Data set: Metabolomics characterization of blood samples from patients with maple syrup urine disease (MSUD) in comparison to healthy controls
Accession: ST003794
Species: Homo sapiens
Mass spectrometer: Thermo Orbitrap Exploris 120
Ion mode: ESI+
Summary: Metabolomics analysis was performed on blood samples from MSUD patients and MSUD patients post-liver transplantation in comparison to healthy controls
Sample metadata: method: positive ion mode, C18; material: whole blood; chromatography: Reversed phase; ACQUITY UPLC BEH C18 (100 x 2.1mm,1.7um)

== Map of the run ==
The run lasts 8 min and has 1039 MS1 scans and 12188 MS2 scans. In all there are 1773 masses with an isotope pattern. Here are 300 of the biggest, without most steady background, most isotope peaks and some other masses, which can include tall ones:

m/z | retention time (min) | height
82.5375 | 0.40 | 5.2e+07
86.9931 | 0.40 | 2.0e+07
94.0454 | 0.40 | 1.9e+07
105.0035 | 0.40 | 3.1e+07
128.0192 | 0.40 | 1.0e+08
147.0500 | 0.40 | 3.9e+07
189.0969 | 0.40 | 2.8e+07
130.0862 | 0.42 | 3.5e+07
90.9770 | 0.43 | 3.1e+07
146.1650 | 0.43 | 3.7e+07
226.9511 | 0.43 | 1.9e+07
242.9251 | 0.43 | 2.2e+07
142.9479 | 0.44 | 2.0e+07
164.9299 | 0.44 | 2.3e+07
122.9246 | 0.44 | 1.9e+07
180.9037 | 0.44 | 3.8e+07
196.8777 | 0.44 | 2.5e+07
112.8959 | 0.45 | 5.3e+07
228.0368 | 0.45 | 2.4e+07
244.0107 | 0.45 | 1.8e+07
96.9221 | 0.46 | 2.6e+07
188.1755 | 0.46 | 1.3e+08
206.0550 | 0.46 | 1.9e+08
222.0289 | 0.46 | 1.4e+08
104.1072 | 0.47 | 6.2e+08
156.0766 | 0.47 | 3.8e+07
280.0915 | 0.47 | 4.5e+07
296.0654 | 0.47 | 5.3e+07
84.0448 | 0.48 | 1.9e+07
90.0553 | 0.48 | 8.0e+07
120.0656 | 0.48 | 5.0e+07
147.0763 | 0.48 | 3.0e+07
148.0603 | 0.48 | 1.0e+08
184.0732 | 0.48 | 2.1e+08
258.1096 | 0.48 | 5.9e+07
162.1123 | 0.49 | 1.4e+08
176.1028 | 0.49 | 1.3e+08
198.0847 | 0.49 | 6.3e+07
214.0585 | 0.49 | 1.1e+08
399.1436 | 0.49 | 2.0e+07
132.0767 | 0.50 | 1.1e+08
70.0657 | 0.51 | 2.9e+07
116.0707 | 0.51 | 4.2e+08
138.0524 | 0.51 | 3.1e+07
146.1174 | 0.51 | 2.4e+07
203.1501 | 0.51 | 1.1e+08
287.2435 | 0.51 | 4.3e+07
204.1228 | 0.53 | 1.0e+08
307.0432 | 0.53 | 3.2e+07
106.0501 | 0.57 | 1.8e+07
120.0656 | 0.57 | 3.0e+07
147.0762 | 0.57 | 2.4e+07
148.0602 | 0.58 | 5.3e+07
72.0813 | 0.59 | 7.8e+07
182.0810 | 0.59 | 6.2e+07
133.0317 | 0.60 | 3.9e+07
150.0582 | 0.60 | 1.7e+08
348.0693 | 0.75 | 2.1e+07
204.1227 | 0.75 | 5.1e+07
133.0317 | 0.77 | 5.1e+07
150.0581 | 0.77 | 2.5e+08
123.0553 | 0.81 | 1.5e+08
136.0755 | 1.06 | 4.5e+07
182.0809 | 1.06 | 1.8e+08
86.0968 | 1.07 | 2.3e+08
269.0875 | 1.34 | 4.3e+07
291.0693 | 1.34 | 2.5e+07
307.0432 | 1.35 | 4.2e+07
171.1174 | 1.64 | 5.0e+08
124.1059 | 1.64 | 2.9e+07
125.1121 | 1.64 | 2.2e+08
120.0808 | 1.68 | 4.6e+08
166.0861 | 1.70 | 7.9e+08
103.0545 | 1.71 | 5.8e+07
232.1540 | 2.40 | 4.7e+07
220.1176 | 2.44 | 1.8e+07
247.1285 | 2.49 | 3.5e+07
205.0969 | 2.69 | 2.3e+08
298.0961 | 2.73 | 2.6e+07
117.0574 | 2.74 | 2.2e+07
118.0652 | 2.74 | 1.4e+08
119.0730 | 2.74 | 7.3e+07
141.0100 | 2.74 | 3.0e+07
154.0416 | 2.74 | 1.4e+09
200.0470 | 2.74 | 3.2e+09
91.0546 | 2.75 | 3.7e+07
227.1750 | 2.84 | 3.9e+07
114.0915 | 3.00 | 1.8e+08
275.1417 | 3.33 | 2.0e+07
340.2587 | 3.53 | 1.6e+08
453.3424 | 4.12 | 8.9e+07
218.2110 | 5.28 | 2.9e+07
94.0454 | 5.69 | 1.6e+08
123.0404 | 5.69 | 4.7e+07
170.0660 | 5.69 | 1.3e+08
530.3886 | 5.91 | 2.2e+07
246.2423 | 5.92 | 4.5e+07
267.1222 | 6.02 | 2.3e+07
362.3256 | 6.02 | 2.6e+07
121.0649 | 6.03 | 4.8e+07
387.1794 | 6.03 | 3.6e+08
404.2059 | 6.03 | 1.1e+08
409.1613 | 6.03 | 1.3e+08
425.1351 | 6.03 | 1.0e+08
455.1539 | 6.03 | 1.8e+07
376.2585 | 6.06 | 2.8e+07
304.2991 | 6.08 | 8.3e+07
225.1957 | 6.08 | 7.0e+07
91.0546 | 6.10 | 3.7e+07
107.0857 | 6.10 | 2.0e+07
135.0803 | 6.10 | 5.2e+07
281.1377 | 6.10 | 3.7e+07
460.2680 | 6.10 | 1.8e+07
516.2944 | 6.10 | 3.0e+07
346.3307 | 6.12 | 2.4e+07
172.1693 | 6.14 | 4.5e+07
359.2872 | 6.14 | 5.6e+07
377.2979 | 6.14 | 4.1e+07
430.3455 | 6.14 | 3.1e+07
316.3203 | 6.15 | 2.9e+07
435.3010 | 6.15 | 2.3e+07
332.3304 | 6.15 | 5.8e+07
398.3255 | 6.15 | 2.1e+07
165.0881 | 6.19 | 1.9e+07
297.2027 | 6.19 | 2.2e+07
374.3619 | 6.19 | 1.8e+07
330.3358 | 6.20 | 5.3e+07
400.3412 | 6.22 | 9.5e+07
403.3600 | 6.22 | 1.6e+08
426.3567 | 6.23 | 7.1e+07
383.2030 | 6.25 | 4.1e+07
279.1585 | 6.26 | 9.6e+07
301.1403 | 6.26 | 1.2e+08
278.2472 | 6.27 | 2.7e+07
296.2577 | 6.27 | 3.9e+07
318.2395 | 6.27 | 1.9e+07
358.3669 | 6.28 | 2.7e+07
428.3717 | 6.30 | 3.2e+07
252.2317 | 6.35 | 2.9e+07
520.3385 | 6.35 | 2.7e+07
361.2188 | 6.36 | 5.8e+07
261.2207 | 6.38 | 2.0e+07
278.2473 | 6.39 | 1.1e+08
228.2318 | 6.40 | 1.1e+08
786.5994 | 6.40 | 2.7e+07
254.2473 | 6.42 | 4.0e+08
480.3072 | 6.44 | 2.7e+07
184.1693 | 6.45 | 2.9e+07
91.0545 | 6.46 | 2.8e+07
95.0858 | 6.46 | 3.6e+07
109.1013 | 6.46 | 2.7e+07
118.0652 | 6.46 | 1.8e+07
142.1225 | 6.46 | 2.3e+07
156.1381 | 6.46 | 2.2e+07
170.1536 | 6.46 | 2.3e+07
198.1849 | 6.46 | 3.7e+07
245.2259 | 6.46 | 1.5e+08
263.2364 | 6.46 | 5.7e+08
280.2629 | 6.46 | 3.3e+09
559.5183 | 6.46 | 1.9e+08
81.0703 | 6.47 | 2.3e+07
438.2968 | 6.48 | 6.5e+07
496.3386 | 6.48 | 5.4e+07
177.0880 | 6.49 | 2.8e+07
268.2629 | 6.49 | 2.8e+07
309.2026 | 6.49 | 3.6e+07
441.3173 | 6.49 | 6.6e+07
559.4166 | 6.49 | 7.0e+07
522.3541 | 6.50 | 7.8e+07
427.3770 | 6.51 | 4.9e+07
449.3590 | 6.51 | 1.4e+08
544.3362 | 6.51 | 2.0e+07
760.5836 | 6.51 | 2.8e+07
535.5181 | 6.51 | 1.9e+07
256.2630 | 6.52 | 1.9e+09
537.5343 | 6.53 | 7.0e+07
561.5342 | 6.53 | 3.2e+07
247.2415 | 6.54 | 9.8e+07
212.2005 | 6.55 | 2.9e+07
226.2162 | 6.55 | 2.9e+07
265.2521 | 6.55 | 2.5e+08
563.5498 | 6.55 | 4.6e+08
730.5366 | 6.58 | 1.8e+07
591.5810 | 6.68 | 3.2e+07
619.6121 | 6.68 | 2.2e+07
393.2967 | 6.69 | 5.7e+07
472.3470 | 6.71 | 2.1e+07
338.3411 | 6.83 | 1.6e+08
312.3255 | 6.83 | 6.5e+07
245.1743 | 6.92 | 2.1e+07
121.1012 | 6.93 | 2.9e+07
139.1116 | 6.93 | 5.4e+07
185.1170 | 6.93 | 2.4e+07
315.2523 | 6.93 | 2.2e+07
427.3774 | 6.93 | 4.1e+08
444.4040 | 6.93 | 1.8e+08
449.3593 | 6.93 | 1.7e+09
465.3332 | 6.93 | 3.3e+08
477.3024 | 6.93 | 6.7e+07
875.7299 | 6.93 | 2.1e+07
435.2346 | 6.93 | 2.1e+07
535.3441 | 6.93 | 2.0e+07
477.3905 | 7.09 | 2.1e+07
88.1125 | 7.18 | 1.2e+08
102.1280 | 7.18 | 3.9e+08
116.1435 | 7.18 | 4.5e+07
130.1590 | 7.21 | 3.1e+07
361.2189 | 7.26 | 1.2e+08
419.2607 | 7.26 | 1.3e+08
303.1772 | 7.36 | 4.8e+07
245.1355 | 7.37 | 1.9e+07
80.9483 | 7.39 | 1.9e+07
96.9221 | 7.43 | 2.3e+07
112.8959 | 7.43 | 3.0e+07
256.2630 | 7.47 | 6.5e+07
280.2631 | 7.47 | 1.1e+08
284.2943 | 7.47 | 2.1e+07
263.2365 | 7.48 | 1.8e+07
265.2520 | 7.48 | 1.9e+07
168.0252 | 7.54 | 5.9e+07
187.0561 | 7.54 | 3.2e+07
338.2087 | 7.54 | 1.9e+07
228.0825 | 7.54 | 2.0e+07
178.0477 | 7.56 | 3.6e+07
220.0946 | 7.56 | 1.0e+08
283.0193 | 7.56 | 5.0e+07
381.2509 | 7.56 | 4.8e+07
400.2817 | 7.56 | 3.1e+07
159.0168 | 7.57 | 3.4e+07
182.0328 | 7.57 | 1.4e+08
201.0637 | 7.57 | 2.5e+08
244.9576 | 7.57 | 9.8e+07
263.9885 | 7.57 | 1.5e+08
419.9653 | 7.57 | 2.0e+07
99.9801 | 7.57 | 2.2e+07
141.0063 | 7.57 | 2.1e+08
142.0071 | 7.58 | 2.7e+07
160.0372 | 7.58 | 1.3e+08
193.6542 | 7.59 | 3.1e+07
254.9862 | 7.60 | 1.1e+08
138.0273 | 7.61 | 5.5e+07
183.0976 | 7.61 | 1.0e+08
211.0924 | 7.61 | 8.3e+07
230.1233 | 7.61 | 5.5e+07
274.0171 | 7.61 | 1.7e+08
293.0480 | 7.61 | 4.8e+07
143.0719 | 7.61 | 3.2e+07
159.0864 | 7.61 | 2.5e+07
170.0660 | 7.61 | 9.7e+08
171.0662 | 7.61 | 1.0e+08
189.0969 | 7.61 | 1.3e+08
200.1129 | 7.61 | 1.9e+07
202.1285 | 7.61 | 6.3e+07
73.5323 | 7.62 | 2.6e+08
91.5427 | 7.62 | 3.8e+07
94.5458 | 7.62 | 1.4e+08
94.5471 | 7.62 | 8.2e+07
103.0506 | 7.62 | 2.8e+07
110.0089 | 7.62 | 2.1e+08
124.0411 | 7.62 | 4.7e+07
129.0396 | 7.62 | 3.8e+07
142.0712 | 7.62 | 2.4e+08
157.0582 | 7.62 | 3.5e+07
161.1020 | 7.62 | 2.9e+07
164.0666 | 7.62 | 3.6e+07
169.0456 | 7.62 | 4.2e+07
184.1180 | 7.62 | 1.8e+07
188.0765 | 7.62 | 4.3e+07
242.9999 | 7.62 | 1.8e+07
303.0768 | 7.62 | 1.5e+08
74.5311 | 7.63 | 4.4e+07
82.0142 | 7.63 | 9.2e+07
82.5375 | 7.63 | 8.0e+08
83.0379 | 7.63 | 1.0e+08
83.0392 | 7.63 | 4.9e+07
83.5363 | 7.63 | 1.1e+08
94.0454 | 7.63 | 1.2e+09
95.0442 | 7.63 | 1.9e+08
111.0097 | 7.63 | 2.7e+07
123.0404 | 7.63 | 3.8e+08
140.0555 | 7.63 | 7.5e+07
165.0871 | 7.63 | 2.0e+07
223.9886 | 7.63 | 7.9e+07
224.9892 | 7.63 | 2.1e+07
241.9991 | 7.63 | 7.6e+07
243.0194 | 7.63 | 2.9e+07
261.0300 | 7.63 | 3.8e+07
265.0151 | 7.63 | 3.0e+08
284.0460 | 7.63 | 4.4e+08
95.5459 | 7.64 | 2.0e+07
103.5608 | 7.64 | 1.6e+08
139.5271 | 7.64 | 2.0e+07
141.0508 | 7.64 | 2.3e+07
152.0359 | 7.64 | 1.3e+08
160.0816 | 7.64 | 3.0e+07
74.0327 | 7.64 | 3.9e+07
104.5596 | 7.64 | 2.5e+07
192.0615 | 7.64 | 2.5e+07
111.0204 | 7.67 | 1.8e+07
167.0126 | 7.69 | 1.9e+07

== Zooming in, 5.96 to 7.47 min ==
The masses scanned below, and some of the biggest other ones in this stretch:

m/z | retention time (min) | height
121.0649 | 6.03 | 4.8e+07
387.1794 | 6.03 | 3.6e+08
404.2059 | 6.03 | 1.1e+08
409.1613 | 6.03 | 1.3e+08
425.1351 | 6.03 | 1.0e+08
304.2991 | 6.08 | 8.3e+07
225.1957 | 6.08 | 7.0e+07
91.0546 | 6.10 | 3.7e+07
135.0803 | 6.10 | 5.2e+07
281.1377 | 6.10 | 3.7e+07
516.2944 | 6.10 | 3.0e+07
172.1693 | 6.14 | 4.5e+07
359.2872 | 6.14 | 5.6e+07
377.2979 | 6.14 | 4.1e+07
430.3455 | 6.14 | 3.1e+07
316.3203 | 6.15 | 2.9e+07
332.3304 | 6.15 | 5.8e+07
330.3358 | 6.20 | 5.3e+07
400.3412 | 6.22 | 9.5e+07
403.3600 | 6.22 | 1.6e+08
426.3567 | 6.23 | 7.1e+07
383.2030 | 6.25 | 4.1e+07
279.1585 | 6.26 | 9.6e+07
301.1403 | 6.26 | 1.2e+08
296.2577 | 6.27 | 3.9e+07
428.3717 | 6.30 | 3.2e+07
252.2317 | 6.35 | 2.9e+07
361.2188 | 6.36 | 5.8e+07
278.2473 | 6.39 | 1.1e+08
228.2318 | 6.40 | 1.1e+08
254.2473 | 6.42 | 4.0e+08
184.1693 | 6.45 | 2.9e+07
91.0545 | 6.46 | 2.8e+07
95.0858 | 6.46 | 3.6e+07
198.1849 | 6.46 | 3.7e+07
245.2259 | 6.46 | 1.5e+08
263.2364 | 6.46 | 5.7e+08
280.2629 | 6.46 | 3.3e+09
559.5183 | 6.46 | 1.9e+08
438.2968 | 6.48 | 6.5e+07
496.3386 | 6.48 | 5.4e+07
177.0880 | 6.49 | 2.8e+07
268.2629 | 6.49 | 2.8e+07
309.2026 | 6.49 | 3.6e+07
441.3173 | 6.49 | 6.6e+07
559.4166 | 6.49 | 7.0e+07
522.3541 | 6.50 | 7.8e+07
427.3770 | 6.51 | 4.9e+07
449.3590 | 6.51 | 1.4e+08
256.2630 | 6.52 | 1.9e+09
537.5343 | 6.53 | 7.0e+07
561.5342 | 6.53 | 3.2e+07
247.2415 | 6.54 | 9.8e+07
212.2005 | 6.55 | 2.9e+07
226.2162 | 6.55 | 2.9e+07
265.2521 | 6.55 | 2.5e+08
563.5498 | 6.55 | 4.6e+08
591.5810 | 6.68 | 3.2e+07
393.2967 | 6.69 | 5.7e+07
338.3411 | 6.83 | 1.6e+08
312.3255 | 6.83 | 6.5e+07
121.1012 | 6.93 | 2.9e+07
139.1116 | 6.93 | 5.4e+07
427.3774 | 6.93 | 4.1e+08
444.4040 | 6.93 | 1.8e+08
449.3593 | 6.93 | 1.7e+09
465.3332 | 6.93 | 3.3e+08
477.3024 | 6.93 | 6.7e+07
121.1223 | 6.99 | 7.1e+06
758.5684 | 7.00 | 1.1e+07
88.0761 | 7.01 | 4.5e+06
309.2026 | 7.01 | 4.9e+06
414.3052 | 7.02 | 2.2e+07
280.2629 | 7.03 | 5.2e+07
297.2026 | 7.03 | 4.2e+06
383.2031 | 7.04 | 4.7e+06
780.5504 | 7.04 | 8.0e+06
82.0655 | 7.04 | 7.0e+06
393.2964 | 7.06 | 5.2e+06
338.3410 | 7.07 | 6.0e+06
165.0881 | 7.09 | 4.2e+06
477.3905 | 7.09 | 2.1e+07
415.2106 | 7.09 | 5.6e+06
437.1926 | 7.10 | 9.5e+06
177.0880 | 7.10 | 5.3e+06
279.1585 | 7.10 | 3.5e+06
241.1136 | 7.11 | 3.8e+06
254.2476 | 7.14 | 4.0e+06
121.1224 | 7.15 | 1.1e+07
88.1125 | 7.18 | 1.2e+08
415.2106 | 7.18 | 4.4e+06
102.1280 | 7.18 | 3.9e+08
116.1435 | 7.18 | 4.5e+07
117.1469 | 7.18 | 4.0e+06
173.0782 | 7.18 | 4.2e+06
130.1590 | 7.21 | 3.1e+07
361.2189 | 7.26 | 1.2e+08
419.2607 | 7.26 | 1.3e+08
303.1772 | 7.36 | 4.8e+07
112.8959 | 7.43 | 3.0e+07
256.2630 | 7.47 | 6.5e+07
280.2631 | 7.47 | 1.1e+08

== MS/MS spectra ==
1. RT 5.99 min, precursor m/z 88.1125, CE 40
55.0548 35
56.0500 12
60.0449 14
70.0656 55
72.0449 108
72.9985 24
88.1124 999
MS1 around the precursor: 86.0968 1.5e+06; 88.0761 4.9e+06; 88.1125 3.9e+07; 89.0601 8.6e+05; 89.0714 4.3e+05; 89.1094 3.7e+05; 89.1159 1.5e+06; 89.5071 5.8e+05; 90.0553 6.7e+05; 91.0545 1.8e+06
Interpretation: No annotation.

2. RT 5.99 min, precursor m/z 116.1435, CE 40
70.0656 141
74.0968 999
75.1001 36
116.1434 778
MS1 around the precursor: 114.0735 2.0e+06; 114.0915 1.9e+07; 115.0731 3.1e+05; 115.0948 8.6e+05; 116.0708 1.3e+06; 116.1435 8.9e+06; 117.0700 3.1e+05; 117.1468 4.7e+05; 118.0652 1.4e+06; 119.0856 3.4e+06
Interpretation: Likely formula C7H17N ([M+H]+, ion C7H18N+). (p = 0.89). Likely class: Organonitrogen compounds.
Assigned peaks:
- 74.0968 = C4H12N+ (loss of C3H6)
- 116.1434 = C7H18N+ (precursor)
Possible structures for C7H17N [M+H]+ (probability):
- Butylisopropylamine, CCCCNC(C)C: 0.17
- methanidyl(dipropyl)azanium, [CH2-][NH+](CCC)CCC: 0.03
- other: 0.80

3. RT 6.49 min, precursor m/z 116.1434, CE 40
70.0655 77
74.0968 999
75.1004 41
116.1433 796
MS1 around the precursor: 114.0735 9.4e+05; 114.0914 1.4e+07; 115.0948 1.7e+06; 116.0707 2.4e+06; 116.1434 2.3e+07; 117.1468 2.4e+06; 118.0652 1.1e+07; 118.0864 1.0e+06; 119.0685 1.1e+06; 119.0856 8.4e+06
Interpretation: Likely formula C7H17N ([M+H]+, ion C7H18N+). (p = 0.89). Likely class: Organonitrogen compounds.
Assigned peaks:
- 74.0968 = C4H12N+ (loss of C3H6)
- 116.1433 = C7H18N+ (precursor)
Possible structures for C7H17N [M+H]+ (probability):
- Butylisopropylamine, CCCCNC(C)C: 0.17
- methanidyl(dipropyl)azanium, [CH2-][NH+](CCC)CCC: 0.03
- other: 0.80

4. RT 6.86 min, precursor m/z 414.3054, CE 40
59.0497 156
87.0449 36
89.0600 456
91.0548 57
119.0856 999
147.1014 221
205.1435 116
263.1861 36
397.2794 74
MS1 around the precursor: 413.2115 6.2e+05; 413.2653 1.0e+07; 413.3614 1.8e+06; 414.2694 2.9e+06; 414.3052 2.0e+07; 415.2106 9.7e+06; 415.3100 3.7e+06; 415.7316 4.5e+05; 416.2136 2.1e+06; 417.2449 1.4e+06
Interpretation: Likely formula C19H40O8 ([M+NH4]+, ion C19H44NO8+). (p = 0.77).
Assigned peaks:
- 59.0497 = C3H7O+
- 89.0600 = C4H9O2+
- 91.0548 = C7H7+
- 119.0856 = C9H11+
- 147.1014 = C7H15O3+
- 205.1435 = C10H21O4+
- 397.2794 = C19H41O8+ (loss of NH3)

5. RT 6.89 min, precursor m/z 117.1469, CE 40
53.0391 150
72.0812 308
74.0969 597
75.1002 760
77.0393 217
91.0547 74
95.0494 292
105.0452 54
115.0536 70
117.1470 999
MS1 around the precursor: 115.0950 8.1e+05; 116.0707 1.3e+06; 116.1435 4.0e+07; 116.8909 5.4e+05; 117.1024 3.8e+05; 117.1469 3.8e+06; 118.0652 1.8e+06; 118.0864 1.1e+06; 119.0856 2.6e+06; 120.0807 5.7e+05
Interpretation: The ion is C7H18N+. The selected precursor is its M+1 isotope peak.

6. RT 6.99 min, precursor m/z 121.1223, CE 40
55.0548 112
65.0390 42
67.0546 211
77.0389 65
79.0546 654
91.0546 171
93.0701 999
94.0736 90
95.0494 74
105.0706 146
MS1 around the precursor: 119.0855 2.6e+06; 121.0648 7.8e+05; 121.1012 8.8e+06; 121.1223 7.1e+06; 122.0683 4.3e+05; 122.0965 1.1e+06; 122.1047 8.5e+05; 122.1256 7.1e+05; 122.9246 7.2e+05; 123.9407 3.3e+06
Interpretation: No annotation. The spectrum may be mixed.

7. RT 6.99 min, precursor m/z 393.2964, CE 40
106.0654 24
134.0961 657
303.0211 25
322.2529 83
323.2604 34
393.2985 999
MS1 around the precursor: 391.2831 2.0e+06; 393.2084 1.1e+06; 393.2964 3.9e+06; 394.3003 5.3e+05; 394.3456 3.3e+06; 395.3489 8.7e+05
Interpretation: The ion is C22H42NaO4+. This scan alone may not settle the call.

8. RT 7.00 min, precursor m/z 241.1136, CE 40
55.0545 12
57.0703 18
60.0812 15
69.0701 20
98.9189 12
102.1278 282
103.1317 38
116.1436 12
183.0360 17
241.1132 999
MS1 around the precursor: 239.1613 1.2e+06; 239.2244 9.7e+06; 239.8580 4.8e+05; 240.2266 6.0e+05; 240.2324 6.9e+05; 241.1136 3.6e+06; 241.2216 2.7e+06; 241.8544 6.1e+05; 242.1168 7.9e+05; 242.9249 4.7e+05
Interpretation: Fragments with one fitting formula: 60.0812 C3H10N+.

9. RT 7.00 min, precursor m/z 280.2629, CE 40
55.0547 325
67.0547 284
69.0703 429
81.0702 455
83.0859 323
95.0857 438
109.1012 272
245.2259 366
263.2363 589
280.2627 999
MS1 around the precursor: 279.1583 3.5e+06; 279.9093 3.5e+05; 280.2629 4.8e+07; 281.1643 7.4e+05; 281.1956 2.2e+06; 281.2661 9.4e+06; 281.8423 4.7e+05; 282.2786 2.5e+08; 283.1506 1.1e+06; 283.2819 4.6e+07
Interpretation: A weak lead: FA 18:2 amide, C18H33NO, [M+H]+. (p = 0.66).
Assigned peaks:
- 55.0547 = C4H7+
- 67.0547 = C5H7+
- 69.0703 = C5H9+
- 81.0702 = C6H9+ (loss of C12H25NO)
- 83.0859 = C6H11+ (loss of C12H23NO)
- 95.0857 = C7H11+ (loss of C11H23NO)
- 109.1012 = C8H13+ (loss of C10H21NO)
- 245.2259 = C18H29+ (loss of H2O + NH3)
- 263.2363 = C18H31O+ (loss of NH3)
- 280.2627 = C18H34NO+ (precursor)

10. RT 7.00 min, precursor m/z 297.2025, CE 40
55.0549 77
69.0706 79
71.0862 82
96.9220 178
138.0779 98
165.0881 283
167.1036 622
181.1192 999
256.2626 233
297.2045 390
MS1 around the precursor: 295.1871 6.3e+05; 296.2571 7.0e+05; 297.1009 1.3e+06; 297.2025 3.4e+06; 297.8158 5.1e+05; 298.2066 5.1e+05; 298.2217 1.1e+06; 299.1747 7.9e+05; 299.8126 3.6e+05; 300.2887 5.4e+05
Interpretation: Formula candidates: C13H25N6O2+, score 0.31. Fragments with one fitting formula: 138.0779 C5H8N5+, 71.0862 C5H11+.

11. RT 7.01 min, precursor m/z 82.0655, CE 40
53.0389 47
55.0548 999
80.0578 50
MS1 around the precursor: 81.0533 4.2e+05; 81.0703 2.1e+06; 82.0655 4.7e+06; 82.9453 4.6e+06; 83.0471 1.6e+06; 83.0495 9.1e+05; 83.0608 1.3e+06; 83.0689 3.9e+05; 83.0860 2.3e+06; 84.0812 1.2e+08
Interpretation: Tentative composition C5H8N+. (p = 0.64).
Assigned peaks:
- 53.0389 = C4H5+ (loss of CH3N)
- 55.0548 = C4H7+ (loss of HCN)

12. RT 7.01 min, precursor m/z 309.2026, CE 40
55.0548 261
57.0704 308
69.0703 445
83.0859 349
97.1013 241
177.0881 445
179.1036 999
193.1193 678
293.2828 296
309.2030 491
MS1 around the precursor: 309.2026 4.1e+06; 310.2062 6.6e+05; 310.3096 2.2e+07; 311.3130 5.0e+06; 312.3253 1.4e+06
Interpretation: Tentative composition C16H30NaO4+. This spectrum alone may not be enough to confirm it. (p = 0.65).
Assigned peaks:
- 55.0548 = C4H7+
- 57.0704 = C4H9+
- 69.0703 = C5H9+
- 83.0859 = C6H11+
- 97.1013 = C7H13+
- 177.0881 = C9H14NaO2+ (loss of C7H16O2)
- 179.1036 = C9H16NaO2+ (loss of C7H14O2)
- 193.1193 = C10H18NaO2+ (loss of C6H12O2)
- 309.2030 = C16H30NaO4+ (precursor)

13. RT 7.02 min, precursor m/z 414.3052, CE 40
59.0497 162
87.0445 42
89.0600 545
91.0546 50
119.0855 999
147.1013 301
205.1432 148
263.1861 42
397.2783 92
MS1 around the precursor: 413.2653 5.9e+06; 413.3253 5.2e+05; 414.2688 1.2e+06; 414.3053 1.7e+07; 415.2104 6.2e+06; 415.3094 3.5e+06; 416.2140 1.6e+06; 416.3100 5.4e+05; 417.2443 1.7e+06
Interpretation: Likely formula C19H40O8 ([M+NH4]+, ion C19H44NO8+). (p = 0.77).
Assigned peaks:
- 59.0497 = C3H7O+
- 87.0445 = C4H7O2+
- 89.0600 = C4H9O2+
- 91.0546 = C7H7+
- 119.0855 = C9H11+
- 147.1013 = C7H15O3+
- 205.1432 = C10H21O4+

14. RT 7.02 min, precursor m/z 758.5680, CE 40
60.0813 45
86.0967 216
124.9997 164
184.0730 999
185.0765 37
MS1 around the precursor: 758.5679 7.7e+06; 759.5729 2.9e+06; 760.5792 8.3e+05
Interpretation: Lipid: PC 34:2 (C42H80NO8P, [M+H]+).
Assigned peaks:
- 60.0813 = C3H10N+
- 86.0967 = C5H12N+
- 124.9997 = C2H6O4P+
- 184.0730 = C5H15NO4P+

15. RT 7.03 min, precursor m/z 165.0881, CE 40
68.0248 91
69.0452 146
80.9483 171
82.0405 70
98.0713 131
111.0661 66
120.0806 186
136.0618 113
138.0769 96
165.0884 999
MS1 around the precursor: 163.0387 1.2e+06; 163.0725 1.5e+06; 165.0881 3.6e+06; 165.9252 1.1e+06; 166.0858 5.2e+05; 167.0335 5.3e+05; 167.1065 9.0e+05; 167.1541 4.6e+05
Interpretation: Tentative composition C6H9N6+. This spectrum alone may not be enough to confirm it. (p = 0.83).
Assigned peaks:
- 69.0452 = C3H5N2+ (loss of C3H4N4)
- 82.0405 = C3H4N3+ (loss of C3H5N3)
- 98.0713 = C4H8N3+ (loss of C2HN3)
- 111.0661 = C4H7N4+ (loss of C2H2N2)
- 136.0618 = C5H6N5+ (loss of CH3N)
- 138.0769 = C5H8N5+ (loss of HCN)
- 165.0884 = C6H9N6+ (precursor)

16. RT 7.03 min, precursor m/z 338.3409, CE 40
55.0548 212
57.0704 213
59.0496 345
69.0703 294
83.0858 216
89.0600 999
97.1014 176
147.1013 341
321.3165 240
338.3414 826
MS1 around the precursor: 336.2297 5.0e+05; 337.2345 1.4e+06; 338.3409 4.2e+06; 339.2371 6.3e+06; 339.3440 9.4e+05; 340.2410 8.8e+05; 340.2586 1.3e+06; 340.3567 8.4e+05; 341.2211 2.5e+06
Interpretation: The ion is C22H44NO+. (p = 0.94).
Assigned peaks:
- 55.0548 = C4H7+
- 57.0704 = C4H9+
- 59.0496 = C3H7O+
- 69.0703 = C5H9+
- 83.0858 = C6H11+
- 97.1014 = C7H13+
- 321.3165 = C22H41O+ (loss of NH3)
- 338.3414 = C22H44NO+ (precursor)

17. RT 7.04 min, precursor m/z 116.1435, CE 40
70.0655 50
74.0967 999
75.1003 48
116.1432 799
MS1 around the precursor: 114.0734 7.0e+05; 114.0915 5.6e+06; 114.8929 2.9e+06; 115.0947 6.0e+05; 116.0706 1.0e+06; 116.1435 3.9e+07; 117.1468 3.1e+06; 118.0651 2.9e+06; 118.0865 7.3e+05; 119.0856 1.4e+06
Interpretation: Likely formula C7H17N ([M+H]+, ion C7H18N+). (p = 0.89). Likely class: Organonitrogen compounds.
Assigned peaks:
- 74.0967 = C4H12N+ (loss of C3H6)
- 116.1432 = C7H18N+ (precursor)
Possible structures for C7H17N [M+H]+ (probability):
- Butylisopropylamine, CCCCNC(C)C: 0.17
- methanidyl(dipropyl)azanium, [CH2-][NH+](CCC)CCC: 0.03
- other: 0.80

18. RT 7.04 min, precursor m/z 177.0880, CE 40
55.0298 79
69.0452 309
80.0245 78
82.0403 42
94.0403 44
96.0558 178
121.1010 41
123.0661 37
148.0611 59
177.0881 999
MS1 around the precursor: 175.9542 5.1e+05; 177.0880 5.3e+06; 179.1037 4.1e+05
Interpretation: Likely formula C7H8N6 ([M+H]+, ion C7H9N6+). (p = 0.79).
Assigned peaks:
- 55.0298 = C2H3N2+ (loss of C5H6N4)
- 69.0452 = C3H5N2+ (loss of C4H4N4)
- 80.0245 = C3H2N3+ (loss of C4H7N3)
- 82.0403 = C3H4N3+ (loss of C4H5N3)
- 94.0403 = C4H4N3+ (loss of C3H5N3)
- 96.0558 = C4H6N3+ (loss of C3H3N3)
- 123.0661 = C5H7N4+ (loss of C2H2N2)
- 148.0611 = C6H6N5+ (loss of CH3N)
- 177.0881 = C7H9N6+ (precursor)

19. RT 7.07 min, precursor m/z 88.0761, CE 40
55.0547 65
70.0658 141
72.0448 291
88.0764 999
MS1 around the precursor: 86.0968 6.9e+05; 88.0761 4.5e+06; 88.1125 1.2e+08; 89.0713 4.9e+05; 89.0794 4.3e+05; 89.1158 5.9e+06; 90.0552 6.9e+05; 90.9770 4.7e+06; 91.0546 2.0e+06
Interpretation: Likely formula C4H9NO ([M+H]+, ion C4H10NO+). (p = 0.75) The spectrum may be mixed.
Assigned peaks:
- 70.0658 = C4H8N+ (loss of H2O)
- 72.0448 = C3H6NO+ (loss of CH4)
- 88.0764 = C4H10NO+ (precursor)
Possible structures for C4H9NO [M+H]+ (probability):
- Dimethylacetamide, CC(=O)N(C)C: 0.34
- Butyramide, CCCC(N)=O: 0.14
- Isobutyramide, CC(C)C(N)=O: 0.11
- 3-aminobut-3-en-1-ol, C=C(N)CCO: 0.04
- 3-iminobutan-1-ol, CC(=N)CCO: 0.04
- other: 0.33

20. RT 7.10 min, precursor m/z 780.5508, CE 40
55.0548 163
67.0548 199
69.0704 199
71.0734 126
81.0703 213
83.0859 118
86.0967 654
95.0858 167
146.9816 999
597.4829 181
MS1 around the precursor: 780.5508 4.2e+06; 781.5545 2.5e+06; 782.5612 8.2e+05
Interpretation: Elutes with scan 14, and the two masses fit one molecule, C42H80NO8P, as [M+H]+ there and [M+Na]+ here. So this ion is probably C42H80NNaO8P+.
Assigned peaks:
- 55.0548 = C4H7+
- 67.0548 = C5H7+
- 69.0704 = C5H9+
- 81.0703 = C6H9+
- 83.0859 = C6H11+
- 86.0967 = C5H12N+
- 95.0858 = C7H11+
- 146.9816 = C2H5NaO4P+

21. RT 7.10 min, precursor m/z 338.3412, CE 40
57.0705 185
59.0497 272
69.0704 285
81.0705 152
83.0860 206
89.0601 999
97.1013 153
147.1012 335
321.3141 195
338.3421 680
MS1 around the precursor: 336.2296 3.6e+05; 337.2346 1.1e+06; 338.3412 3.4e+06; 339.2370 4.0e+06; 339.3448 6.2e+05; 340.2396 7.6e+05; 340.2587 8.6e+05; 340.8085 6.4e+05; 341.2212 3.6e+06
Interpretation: The ion is C22H44NO+.

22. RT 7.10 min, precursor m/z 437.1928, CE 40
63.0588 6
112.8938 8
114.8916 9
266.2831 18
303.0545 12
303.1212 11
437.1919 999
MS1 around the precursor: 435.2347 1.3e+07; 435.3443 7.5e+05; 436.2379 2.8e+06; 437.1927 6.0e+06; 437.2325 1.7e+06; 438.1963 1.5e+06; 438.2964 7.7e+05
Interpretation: The ion is C24H30NaO6+. This ion alone may not settle the call.

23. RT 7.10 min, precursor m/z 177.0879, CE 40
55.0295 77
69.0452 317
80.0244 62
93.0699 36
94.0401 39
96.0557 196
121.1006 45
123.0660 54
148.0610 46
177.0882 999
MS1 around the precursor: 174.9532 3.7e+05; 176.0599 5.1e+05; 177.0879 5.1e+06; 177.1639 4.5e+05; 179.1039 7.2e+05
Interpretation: Likely formula C7H8N6 ([M+H]+, ion C7H9N6+). (p = 0.79).
Assigned peaks:
- 55.0295 = C2H3N2+ (loss of C5H6N4)
- 69.0452 = C3H5N2+ (loss of C4H4N4)
- 80.0244 = C3H2N3+ (loss of C4H7N3)
- 94.0401 = C4H4N3+ (loss of C3H5N3)
- 96.0557 = C4H6N3+ (loss of C3H3N3)
- 123.0660 = C5H7N4+ (loss of C2H2N2)
- 148.0610 = C6H6N5+ (loss of CH3N)
- 177.0882 = C7H9N6+ (precursor)

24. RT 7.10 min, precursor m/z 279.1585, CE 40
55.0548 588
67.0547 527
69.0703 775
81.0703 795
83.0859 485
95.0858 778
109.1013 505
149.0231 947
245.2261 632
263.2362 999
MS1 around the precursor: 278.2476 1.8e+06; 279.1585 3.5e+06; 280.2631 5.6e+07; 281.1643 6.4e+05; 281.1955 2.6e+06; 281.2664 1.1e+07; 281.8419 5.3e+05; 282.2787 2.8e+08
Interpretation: Likely formula C16H22O4 ([M+H]+, ion C16H23O4+). (p = 0.98). Likely class: Benzene and substituted derivatives.
Assigned peaks:
- 55.0548 = C4H7+
- 67.0547 = C5H7+
- 69.0703 = C5H9+
- 81.0703 = C6H9+ (loss of C10H14O4)
- 83.0859 = C6H11+ (loss of C10H12O4)
- 95.0858 = C7H11+ (loss of C9H12O4)
- 109.1013 = C8H13+ (loss of C8H10O4)
- 149.0231 = C8H5O3+ (loss of C8H18O)

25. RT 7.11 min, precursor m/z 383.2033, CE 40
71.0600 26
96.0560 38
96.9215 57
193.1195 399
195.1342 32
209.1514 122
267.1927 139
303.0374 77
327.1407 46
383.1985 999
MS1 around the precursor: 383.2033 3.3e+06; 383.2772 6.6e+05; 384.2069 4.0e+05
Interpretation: Formula candidates: C18H32NaO7+, score 0.10. Losses from the precursor: C4H8 to 327.1407. Fragments with one fitting formula: 96.0560 C4H6N3+, 71.0600 C3H7N2+.

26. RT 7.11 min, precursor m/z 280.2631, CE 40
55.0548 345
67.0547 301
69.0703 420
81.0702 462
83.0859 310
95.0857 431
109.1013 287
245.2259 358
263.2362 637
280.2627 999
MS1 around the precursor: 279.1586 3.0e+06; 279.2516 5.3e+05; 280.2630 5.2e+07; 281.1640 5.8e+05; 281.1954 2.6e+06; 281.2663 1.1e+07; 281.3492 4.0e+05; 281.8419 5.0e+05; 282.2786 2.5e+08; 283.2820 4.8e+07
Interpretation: A weak lead: FA 18:2 amide, C18H33NO, [M+H]+. (p = 0.66).
Assigned peaks:
- 55.0548 = C4H7+
- 67.0547 = C5H7+
- 69.0703 = C5H9+
- 81.0702 = C6H9+ (loss of C12H25NO)
- 83.0859 = C6H11+ (loss of C12H23NO)
- 95.0857 = C7H11+ (loss of C11H23NO)
- 109.1013 = C8H13+ (loss of C10H21NO)
- 245.2259 = C18H29+ (loss of H2O + NH3)
- 263.2362 = C18H31O+ (loss of NH3)
- 280.2627 = C18H34NO+ (precursor)

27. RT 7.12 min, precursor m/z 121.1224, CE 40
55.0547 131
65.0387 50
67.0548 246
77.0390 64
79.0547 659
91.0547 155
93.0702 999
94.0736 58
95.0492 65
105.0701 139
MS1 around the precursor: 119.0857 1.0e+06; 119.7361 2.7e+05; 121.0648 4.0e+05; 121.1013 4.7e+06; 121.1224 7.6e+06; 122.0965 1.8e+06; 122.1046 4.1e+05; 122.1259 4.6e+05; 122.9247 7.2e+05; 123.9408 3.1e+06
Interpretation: Not annotated.

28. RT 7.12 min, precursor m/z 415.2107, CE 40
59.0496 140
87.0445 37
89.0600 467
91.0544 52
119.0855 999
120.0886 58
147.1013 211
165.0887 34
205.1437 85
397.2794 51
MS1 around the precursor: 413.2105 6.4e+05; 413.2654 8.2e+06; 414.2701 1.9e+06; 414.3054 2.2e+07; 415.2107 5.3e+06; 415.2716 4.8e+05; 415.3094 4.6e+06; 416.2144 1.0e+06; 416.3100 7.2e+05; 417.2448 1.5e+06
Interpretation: The ion is C24H31O6+. This scan alone may not settle the call. (p = 0.93).
Assigned peaks:
- 59.0496 = C3H7O+
- 91.0544 = C7H7+
- 119.0855 = C9H11+
- 147.1013 = C7H15O3+
- 205.1437 = C10H21O4+

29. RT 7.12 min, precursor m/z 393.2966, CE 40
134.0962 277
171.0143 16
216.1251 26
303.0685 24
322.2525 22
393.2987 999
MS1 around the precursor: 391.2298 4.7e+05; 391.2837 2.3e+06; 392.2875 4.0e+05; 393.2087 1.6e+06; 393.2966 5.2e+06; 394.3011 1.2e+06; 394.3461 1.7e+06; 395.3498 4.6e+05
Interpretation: Fragments with one fitting formula: 134.0962 C9H12N+.

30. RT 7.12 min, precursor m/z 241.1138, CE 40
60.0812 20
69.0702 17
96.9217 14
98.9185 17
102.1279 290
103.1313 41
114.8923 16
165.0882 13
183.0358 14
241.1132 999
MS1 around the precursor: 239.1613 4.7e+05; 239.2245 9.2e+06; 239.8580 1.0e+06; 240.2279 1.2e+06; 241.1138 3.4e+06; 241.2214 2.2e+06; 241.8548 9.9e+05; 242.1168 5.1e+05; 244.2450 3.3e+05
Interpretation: Fragments with one fitting formula: 60.0812 C3H10N+.

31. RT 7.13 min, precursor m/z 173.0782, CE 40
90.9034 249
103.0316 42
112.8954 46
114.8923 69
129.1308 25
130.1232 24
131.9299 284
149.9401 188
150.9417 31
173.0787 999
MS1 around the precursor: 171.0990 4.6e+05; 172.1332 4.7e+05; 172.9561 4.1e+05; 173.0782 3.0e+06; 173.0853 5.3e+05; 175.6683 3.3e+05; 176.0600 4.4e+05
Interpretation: Reads as inorganic or metal-containing ion. (p = 0.80)

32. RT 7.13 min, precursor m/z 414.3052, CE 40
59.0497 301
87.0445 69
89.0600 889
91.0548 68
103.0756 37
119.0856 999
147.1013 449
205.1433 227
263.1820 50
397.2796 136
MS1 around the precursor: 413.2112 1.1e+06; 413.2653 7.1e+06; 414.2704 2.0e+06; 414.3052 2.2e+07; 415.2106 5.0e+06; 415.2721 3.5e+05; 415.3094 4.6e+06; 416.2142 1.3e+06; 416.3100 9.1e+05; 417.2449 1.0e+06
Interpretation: Likely formula C19H40O8 ([M+NH4]+, ion C19H44NO8+). (p = 0.77).
Assigned peaks:
- 59.0497 = C3H7O+
- 87.0445 = C4H7O2+
- 89.0600 = C4H9O2+
- 91.0548 = C7H7+
- 119.0856 = C9H11+
- 147.1013 = C7H15O3+
- 205.1433 = C10H21O4+
- 397.2796 = C19H41O8+ (loss of NH3)

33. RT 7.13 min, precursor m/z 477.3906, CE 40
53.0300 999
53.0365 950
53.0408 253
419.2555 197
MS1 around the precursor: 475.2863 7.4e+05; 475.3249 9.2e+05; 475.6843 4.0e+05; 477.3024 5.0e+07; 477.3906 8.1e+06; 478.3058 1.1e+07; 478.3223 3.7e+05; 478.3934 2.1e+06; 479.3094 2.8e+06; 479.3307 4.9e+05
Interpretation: The ion is C28H54NaO4+. This ion alone may not settle the call. The spectrum may be mixed.

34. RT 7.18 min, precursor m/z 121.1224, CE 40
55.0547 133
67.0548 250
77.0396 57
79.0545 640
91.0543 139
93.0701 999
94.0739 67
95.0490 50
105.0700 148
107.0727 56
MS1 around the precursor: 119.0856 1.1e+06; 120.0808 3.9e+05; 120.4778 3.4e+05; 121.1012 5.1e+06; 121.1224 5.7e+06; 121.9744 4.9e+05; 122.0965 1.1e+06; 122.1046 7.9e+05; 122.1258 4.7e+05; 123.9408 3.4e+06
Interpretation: Unknown.

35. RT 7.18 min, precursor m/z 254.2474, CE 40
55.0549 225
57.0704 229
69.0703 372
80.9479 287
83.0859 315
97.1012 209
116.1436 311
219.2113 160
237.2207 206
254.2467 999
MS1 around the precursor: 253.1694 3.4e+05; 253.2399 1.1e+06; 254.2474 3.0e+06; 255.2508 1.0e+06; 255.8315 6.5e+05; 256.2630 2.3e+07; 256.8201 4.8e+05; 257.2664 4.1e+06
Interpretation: The ion is C16H32NO+. (p = 1.00). Likely class: Fatty Acyls.
Assigned peaks:
- 55.0549 = C4H7+ (loss of C12H25NO)
- 57.0704 = C4H9+ (loss of C12H23NO)
- 69.0703 = C5H9+ (loss of C11H23NO)
- 83.0859 = C6H11+ (loss of C10H21NO)
- 97.1012 = C7H13+ (loss of C9H19NO)
- 116.1436 = C7H18N+ (loss of C9H14O)
- 219.2113 = C16H27+ (loss of H2O + NH3)
- 237.2207 = C16H29O+ (loss of NH3)
- 254.2467 = C16H32NO+ (precursor)

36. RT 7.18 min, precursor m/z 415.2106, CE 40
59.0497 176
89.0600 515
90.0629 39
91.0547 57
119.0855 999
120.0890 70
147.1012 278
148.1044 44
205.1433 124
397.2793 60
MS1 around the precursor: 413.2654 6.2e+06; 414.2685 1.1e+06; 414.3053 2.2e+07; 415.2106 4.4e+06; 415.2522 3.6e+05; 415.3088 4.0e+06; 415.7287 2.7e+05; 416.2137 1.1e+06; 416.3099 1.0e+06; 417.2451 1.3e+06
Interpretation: The ion is C24H31O6+. (p = 0.94).
Assigned peaks:
- 59.0497 = C3H7O+
- 91.0547 = C7H7+
- 119.0855 = C9H11+
- 147.1012 = C7H15O3+
- 205.1433 = C10H21O4+

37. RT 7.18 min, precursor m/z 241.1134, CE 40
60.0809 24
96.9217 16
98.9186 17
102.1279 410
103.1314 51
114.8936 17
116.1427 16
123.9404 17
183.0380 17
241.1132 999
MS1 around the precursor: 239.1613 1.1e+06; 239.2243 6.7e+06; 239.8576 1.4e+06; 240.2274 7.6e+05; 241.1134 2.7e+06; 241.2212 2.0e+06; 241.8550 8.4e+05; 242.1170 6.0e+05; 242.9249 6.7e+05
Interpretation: Fragments with one fitting formula: 60.0809 C3H10N+. The spectrum may be mixed.

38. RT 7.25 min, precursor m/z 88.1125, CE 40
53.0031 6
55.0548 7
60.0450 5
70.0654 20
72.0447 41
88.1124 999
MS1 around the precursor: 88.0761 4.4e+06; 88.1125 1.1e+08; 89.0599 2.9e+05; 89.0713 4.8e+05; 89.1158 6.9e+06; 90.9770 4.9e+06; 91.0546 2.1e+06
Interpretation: No confident match or formula.

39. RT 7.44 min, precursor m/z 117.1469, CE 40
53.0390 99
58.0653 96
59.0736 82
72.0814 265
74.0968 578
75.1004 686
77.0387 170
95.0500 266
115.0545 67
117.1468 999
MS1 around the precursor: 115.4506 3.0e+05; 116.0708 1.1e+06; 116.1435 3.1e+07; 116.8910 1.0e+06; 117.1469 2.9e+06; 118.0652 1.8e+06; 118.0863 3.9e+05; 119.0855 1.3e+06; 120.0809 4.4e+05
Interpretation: The ion is C7H18N+. The selected precursor is its M+1 isotope peak.

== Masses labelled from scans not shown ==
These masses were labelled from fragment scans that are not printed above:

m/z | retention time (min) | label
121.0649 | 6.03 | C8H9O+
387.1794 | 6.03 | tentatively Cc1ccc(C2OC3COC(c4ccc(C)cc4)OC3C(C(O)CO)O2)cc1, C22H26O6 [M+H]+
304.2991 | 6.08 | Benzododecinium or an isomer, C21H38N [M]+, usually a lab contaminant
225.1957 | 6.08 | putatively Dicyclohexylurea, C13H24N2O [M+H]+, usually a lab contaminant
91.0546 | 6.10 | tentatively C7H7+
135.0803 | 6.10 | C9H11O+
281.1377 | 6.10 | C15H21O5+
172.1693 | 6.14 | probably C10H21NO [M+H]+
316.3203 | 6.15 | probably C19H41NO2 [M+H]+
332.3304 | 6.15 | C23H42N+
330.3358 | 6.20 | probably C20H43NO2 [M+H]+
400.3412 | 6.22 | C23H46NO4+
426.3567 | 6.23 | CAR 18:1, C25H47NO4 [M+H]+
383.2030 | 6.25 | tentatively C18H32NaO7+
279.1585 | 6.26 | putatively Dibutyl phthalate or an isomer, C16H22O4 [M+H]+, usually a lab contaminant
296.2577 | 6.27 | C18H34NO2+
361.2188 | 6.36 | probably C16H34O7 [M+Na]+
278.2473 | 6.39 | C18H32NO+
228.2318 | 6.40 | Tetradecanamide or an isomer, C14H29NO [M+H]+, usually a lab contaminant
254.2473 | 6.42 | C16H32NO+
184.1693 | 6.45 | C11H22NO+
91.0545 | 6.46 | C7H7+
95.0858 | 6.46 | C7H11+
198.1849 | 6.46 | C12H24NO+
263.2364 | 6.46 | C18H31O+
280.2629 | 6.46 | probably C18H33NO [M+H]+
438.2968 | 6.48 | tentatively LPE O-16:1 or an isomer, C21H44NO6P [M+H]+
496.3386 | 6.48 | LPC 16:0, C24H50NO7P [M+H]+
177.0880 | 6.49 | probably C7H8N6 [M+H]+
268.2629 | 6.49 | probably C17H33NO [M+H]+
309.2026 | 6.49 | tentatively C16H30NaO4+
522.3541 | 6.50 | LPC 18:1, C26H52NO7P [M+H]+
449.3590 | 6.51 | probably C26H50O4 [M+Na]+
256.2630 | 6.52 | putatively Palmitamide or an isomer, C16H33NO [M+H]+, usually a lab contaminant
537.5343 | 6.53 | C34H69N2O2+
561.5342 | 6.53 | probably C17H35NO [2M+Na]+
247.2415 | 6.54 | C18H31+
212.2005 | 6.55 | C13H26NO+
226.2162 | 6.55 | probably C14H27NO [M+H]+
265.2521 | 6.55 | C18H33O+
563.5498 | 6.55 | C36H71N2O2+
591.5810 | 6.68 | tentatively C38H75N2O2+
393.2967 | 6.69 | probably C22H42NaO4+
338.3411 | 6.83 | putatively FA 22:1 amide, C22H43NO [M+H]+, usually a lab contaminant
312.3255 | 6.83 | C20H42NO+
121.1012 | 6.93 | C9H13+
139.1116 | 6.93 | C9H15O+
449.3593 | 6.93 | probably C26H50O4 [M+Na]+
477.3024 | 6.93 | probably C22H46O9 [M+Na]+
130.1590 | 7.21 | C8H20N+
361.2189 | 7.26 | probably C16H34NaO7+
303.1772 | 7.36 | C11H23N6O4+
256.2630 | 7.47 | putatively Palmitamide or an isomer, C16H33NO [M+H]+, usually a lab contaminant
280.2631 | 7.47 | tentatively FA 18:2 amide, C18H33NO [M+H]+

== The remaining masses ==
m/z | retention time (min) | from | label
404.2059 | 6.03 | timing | probably [M+NH4]+ of the molecule that gives 387.1794 (C22H26O6)
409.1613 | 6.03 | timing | probably [M+Na]+ of the molecule that gives 387.1794 (C22H26O6)
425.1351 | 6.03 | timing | probably [M+K]+ of the molecule that gives 387.1794 (C22H26O6)
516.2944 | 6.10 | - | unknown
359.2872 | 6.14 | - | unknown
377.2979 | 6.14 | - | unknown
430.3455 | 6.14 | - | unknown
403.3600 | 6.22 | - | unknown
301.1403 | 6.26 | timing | probably [M+Na]+ of the molecule that gives 279.1585 (putatively Dibutyl phthalate or an isomer), usually a lab contaminant
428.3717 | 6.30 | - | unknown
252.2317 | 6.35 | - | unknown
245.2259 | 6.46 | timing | probably [M+H-H2O]+ of the molecule that gives 263.2364 (C18H30O)
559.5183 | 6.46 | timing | probably [2M+H]+ of the molecule that gives 280.2629 (C18H33NO)
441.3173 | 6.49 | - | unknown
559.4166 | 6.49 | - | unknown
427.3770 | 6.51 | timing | probably [M+H]+ of the molecule that gives 449.3590 (C26H50O4)
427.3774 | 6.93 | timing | probably [M+H]+ of the molecule that gives 449.3593 (C26H50O4)
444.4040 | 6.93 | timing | probably [M+NH4]+ of the molecule that gives 449.3593 (C26H50O4)
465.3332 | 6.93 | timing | probably [M+K]+ of the molecule that gives 449.3593 (C26H50O4)
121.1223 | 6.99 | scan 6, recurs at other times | unknown (perhaps background, or a peak's tail)
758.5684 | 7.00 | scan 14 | PC 34:2, C42H80NO8P [M+H]+
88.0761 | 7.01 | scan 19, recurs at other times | probably C4H9NO [M+H]+ (the spectrum may be mixed) (perhaps background, or a peak's tail)
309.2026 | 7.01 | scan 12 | tentatively C16H30NaO4+
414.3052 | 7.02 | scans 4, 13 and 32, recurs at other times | probably C19H40O8 [M+NH4]+ (perhaps background, or a peak's tail)
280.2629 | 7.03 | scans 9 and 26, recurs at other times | tentatively FA 18:2 amide, C18H33NO [M+H]+ (perhaps background, or a peak's tail)
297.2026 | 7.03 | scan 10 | unknown
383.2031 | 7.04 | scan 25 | unknown
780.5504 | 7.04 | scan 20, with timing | probably [M+Na]+ of the molecule that gives 758.5684 (PC 34:2)
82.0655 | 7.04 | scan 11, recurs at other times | tentatively C5H8N+ (perhaps background, or a peak's tail)
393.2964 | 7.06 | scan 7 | probably C22H42NaO4+
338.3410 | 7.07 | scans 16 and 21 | C22H44NO+
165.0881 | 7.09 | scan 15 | tentatively C6H9N6+
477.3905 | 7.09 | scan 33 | probably C28H54NaO4+ (the spectrum may be mixed)
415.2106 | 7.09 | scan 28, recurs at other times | probably C24H31O6+ (perhaps background, or a peak's tail)
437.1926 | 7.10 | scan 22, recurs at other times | probably C24H30NaO6+ (perhaps background, or a peak's tail)
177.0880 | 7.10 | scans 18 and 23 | probably C7H8N6 [M+H]+
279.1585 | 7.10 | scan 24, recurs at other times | probably C16H22O4 [M+H]+ (perhaps background, or a peak's tail)
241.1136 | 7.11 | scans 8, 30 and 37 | unknown
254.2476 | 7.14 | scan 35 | C16H32NO+
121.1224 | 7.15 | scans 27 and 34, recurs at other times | unknown (perhaps background, or a peak's tail)
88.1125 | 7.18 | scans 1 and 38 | unknown
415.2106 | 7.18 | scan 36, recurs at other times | C24H31O6+ (perhaps background, or a peak's tail)
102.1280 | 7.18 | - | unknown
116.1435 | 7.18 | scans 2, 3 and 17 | probably C7H17N [M+H]+
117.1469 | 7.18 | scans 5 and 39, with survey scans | probably an isotope peak of 116.1435
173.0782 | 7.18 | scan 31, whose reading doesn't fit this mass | unknown
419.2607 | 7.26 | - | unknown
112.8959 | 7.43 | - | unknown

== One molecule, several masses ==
- At 6.03 min, 4 masses probably come from one molecule, tentatively Cc1ccc(C2OC3COC(c4ccc(C)cc4)OC3C(C(O)CO)O2)cc1 (C22H26O6): 387.1794 [M+H]+, 409.1613 [M+Na]+, 404.2059 [M+NH4]+ and 425.1351 [M+K]+.
- At 6.26 min, 2 masses probably come from one molecule, putatively Dibutyl phthalate or an isomer (C16H22O4), usually a lab contaminant: 279.1585 [M+H]+ and 301.1403 [M+Na]+.
- At 6.46 min, 2 masses probably come from one molecule, C18H33NO: 280.2629 [M+H]+ and 559.5183 [2M+H]+.
- At 6.46 min, 2 masses probably come from one molecule, C18H30O: 263.2364 [M+H]+ and 245.2259 [M+H-H2O]+.
- At 6.51 min, 2 masses probably come from one molecule, C26H50O4: 449.3590 [M+Na]+ and 427.3770 [M+H]+.
- At 6.93 min, 4 masses probably come from one molecule, C26H50O4: 449.3593 [M+Na]+, 427.3774 [M+H]+, 444.4040 [M+NH4]+ and 465.3332 [M+K]+.
- At 7.00 min, 2 masses probably come from one molecule, PC 34:2 (C42H80NO8P): 758.5684 [M+H]+ and 780.5504 [M+Na]+.